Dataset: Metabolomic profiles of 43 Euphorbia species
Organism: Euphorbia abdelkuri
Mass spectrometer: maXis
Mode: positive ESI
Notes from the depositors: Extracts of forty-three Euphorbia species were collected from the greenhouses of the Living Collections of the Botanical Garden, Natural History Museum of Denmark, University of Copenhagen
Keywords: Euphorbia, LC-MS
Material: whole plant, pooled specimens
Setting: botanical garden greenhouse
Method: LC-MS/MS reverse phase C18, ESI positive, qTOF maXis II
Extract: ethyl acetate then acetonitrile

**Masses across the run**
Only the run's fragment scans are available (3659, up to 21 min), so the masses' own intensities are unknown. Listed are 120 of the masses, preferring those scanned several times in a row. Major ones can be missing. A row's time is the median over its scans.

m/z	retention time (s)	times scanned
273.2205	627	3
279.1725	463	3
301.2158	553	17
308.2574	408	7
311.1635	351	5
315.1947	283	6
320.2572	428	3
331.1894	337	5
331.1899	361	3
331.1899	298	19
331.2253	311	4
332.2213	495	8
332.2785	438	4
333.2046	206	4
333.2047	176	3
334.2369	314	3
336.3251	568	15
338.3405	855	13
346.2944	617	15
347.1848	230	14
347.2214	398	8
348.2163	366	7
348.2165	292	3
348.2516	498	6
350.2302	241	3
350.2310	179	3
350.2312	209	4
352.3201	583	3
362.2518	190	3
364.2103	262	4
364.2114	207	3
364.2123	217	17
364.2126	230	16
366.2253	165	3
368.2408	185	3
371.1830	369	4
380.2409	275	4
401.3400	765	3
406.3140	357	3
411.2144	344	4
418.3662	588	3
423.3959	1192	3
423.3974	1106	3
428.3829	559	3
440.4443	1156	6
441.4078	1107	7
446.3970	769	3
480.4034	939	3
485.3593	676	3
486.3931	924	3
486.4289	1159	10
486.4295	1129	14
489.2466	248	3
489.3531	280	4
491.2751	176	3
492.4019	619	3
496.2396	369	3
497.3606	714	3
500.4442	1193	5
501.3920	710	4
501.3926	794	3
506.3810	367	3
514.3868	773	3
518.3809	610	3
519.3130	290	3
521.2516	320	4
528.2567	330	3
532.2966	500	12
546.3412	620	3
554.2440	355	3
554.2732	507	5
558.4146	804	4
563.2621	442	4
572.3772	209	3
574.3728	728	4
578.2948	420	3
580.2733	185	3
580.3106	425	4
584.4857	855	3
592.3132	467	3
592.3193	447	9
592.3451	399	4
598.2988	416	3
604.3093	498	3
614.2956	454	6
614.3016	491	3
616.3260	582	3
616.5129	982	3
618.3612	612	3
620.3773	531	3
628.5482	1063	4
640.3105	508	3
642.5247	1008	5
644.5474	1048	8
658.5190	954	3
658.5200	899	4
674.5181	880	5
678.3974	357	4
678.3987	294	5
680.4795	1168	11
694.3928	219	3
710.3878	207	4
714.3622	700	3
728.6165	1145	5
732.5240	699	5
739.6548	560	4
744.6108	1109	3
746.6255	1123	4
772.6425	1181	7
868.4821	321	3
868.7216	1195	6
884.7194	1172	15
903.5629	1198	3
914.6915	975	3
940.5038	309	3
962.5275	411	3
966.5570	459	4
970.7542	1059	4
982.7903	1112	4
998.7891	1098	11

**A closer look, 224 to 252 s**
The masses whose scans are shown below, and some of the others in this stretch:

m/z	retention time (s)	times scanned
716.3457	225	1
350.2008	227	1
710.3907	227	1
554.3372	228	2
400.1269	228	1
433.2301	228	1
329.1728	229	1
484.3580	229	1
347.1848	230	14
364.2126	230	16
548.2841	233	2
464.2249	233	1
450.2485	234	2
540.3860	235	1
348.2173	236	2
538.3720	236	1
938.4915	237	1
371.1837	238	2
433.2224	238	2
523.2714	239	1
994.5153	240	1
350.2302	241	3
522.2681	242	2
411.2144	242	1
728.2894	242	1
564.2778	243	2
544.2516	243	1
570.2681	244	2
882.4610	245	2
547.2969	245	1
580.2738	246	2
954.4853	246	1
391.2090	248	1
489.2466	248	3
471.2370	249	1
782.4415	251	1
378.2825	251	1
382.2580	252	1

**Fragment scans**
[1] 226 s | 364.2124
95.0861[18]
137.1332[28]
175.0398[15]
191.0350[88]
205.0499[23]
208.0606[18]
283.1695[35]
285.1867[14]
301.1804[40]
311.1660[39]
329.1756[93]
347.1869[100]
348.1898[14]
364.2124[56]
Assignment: Reads as metal adduct ion. Estimated probability 0.55.

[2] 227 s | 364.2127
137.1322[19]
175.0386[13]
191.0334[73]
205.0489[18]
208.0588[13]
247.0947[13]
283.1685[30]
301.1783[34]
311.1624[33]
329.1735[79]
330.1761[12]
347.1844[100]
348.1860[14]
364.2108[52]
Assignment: Reads as metal adduct ion. Estimated probability 0.55.

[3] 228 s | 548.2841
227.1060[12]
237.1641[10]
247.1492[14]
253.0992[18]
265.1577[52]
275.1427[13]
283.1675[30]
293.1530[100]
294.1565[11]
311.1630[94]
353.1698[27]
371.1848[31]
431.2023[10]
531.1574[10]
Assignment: Likely formula C29H38O9 ([M+NH4]+, ion C29H42NO9+). Estimated probability 0.95. Likely class: Prenol lipids.
Peak assignments:
  227.1060 = C15H15O2+
  253.0992 = C20H13+
  265.1577 = C19H21O+
  283.1675 = C19H23O2+
  293.1530 = C20H21O2+
  311.1630 = C20H23O3+
  431.2023 = C24H31O7+

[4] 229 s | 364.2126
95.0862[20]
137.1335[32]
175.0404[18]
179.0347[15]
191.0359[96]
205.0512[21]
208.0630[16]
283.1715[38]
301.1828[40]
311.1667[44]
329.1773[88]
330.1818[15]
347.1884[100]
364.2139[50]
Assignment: Reads as metal adduct ion. Estimated probability 0.55.

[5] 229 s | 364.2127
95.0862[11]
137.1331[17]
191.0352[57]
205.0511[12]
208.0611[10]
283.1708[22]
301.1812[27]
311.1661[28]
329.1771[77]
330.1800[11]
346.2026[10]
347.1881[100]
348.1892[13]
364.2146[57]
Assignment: Reads as metal adduct ion. Estimated probability 0.55.

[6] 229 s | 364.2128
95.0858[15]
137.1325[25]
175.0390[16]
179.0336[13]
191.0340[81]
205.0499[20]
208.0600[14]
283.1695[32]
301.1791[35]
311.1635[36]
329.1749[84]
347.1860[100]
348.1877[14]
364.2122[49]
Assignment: Reads as metal adduct ion. Estimated probability 0.55.

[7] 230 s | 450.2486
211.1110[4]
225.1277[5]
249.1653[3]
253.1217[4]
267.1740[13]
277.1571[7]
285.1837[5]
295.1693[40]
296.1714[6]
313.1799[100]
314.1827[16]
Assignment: Tentative composition C24H36NO7+. This scan alone may not settle the call. Estimated probability 0.85.
Peak assignments:
  285.1837 = C19H25O2+
  313.1799 = C23H23N+•

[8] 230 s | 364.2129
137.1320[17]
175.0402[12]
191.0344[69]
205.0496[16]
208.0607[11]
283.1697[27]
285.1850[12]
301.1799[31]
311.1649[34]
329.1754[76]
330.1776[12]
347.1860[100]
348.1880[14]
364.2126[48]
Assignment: Reads as metal adduct ion. Estimated probability 0.55.

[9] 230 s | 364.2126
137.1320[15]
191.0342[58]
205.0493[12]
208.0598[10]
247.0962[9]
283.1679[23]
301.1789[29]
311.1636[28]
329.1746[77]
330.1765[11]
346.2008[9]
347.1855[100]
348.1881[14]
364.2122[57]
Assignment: Reads as metal adduct ion. Estimated probability 0.55.

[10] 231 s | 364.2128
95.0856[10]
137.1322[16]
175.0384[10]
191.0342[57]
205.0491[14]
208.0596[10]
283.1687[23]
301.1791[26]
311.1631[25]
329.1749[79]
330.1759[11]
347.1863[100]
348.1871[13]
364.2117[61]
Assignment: Reads as metal adduct ion. Estimated probability 0.55.

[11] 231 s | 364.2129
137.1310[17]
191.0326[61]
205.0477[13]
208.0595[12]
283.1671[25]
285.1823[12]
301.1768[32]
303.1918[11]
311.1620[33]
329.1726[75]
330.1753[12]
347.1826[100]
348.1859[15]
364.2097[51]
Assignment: Reads as metal adduct ion. Estimated probability 0.55.

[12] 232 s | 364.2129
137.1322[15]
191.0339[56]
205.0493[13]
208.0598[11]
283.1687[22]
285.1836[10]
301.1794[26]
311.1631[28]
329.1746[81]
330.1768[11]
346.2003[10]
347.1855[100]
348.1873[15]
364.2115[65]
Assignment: Reads as metal adduct ion. Estimated probability 0.55.

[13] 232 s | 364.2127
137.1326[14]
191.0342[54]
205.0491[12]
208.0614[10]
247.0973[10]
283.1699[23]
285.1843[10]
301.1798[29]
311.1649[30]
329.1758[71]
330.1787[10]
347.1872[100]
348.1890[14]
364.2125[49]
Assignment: Reads as metal adduct ion. Estimated probability 0.55.

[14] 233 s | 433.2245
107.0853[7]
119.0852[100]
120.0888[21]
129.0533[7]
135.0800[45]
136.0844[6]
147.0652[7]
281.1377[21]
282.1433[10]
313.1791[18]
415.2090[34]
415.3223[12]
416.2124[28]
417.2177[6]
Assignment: Low-mass fragments fit 135.0800 C9H11O+, 119.0852 C9H11+, 107.0853 C8H11+.

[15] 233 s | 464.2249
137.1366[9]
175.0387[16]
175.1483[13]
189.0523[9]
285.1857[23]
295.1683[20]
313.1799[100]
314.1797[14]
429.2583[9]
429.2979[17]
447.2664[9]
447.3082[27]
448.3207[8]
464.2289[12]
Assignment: Tentative composition C24H34NO8+. Estimated probability 0.57.
Peak assignments:
  175.0387 = C10H7O3+
  295.1683 = C20H23O2+
  313.1799 = C23H23N+•
  314.1797 = C12H28NO8+
  464.2289 = C24H34NO8+ (precursor)

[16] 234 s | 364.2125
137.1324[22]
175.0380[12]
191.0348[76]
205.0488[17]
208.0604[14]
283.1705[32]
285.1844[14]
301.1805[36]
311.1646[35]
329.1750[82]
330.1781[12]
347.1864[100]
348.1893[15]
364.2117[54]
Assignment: Reads as metal adduct ion. Estimated probability 0.55.

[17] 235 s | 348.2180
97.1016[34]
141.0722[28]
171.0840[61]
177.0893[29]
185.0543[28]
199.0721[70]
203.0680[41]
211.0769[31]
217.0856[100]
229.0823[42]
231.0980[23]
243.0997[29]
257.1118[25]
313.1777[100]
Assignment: Not annotated.

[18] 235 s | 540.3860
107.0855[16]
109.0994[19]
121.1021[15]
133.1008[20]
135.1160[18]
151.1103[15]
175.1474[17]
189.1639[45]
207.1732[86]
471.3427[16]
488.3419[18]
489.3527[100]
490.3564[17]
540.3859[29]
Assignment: Likely formula C30H50O7 ([M+NH4]+, ion C30H54NO7+). Estimated probability 0.97.
Peak assignments:
  107.0855 = C8H11+
  109.0994 = C8H13+
  133.1008 = C10H13+
  135.1160 = C10H15+
  151.1103 = C10H15O+
  175.1474 = C13H19+
  207.1732 = C14H23O+
  540.3859 = C30H54NO7+ (precursor)

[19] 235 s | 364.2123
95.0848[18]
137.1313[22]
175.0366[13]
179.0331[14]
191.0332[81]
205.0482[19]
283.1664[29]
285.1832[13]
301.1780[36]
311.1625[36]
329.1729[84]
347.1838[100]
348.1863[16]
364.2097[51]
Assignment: Reads as metal adduct ion. Estimated probability 0.55.

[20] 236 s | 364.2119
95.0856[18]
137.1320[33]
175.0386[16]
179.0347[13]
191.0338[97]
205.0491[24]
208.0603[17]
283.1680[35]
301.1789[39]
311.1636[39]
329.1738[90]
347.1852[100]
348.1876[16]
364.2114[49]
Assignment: Reads as metal adduct ion. Estimated probability 0.55.

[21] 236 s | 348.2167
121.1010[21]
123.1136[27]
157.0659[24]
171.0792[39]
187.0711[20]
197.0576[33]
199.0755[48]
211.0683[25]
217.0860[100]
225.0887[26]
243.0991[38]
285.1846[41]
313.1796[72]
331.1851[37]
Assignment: Tentative composition C20H30NO4+.

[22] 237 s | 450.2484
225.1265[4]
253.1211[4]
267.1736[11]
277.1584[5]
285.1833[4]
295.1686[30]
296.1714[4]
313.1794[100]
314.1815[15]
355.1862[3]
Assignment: The ion is C24H36NO7+. Estimated probability 0.93.
Peak assignments:
  267.1736 = C19H23O+
  285.1833 = C19H25O2+
  313.1794 = C23H23N+•

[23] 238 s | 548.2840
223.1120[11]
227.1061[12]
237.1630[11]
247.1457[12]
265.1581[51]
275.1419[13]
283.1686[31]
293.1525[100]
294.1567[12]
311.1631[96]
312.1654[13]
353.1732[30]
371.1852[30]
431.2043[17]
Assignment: Likely formula C29H38O9 ([M+NH4]+, ion C29H42NO9+). Estimated probability 0.96. Likely class: Prenol lipids.
Peak assignments:
  227.1061 = C15H15O2+
  237.1630 = C18H21+
  247.1457 = C19H19+
  265.1581 = C19H21O+
  275.1419 = C20H19O+
  283.1686 = C19H23O2+
  293.1525 = C20H21O2+
  311.1631 = C20H23O3+
  353.1732 = C22H25O4+
  431.2043 = C24H31O7+

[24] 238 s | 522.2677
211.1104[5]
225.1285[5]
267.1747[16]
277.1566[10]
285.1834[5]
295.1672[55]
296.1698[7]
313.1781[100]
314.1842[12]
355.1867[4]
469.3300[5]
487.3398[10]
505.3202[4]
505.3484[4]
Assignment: Tentative composition C27H40NO9+. Estimated probability 0.53.
Peak assignments:
  211.1104 = C15H15O+
  277.1566 = C20H21O+
  285.1834 = C19H25O2+
  295.1672 = C20H23O2+
  313.1781 = C20H25O3+
  355.1867 = C22H27O4+

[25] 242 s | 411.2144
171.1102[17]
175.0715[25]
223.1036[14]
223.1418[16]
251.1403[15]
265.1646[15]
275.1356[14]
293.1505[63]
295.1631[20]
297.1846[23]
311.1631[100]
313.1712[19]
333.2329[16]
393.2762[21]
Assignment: Tentative composition C25H31O5+.

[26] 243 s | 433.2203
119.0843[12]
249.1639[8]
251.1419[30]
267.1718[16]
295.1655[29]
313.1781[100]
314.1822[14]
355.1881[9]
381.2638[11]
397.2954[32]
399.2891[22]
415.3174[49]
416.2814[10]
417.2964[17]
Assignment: Tentative composition C24H33O7+.

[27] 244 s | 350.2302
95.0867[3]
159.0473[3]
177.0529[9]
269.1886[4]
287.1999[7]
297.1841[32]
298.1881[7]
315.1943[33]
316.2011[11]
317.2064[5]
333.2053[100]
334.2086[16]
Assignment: Likely formula C20H28O4 ([M+NH4]+, ion C20H32NO4+). Estimated probability 0.97.
Peak assignments:
  177.0529 = C10H9O3+
  269.1886 = C19H25O+
  287.1999 = C19H27O2+
  297.1841 = C20H25O2+
  315.1943 = C20H27O3+
  316.2011 = C20H28O3+•
  333.2053 = C20H29O4+

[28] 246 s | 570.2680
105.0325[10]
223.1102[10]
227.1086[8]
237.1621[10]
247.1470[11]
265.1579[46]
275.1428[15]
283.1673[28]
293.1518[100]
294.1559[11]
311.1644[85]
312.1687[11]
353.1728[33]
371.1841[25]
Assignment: The ion is C31H40NO9+. Estimated probability 0.97.
Peak assignments:
  105.0325 = C7H5O+
  223.1102 = C16H15O+
  237.1621 = C18H21+
  247.1470 = C19H19+
  265.1579 = C19H21O+
  283.1673 = C19H23O2+
  293.1518 = C20H21O2+
  311.1644 = C23H21N+•
  353.1728 = C22H25O4+
  371.1841 = C22H27O5+

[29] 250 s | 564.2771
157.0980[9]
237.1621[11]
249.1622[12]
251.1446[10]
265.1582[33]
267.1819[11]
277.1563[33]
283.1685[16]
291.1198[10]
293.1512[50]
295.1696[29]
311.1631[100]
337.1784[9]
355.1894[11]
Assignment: Likely formula C29H38O10 ([M+NH4]+, ion C29H42NO10+). Estimated probability 0.92. Likely class: Prenol lipids.
Peak assignments:
  237.1621 = C18H21+
  249.1622 = C19H21+
  265.1582 = C19H21O+
  267.1819 = C15H25NO3+•
  277.1563 = C20H21O+
  283.1685 = C19H23O2+
  291.1198 = C16H19O5+
  293.1512 = C20H21O2+
  311.1631 = C20H23O3+
  337.1784 = C22H25O3+
  355.1894 = C22H27O4+

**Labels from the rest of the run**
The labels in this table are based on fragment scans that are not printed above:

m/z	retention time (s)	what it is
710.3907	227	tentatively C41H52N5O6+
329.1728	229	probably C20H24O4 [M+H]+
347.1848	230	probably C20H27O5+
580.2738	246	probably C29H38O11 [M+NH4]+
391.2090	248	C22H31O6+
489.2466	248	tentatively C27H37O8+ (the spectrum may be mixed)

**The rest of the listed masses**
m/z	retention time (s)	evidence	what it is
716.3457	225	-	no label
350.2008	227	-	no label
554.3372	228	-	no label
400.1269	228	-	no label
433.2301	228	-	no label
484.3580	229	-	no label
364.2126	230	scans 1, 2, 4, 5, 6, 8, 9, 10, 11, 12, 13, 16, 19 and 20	probably a metal adduct ion
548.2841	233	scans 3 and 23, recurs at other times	probably C29H38O9 [M+NH4]+ (perhaps background, or a peak's tail)
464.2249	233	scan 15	tentatively C24H34NO8+
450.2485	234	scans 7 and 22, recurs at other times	tentatively C24H36NO7+ (perhaps background, or a peak's tail)
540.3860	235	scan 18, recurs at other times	probably C30H50O7 [M+NH4]+ (perhaps background, or a peak's tail)
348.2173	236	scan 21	tentatively C20H30NO4+
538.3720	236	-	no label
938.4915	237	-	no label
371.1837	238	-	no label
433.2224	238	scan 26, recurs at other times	tentatively C24H33O7+ (perhaps background, or a peak's tail)
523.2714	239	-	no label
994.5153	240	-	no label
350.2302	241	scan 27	probably C20H28O4 [M+NH4]+
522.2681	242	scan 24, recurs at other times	tentatively C27H40NO9+ (perhaps background, or a peak's tail)
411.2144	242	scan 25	tentatively C25H31O5+
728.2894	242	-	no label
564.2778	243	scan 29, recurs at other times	probably C29H38O10 [M+NH4]+ (perhaps background, or a peak's tail)
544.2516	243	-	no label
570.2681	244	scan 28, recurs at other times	C31H40NO9+ (perhaps background, or a peak's tail)
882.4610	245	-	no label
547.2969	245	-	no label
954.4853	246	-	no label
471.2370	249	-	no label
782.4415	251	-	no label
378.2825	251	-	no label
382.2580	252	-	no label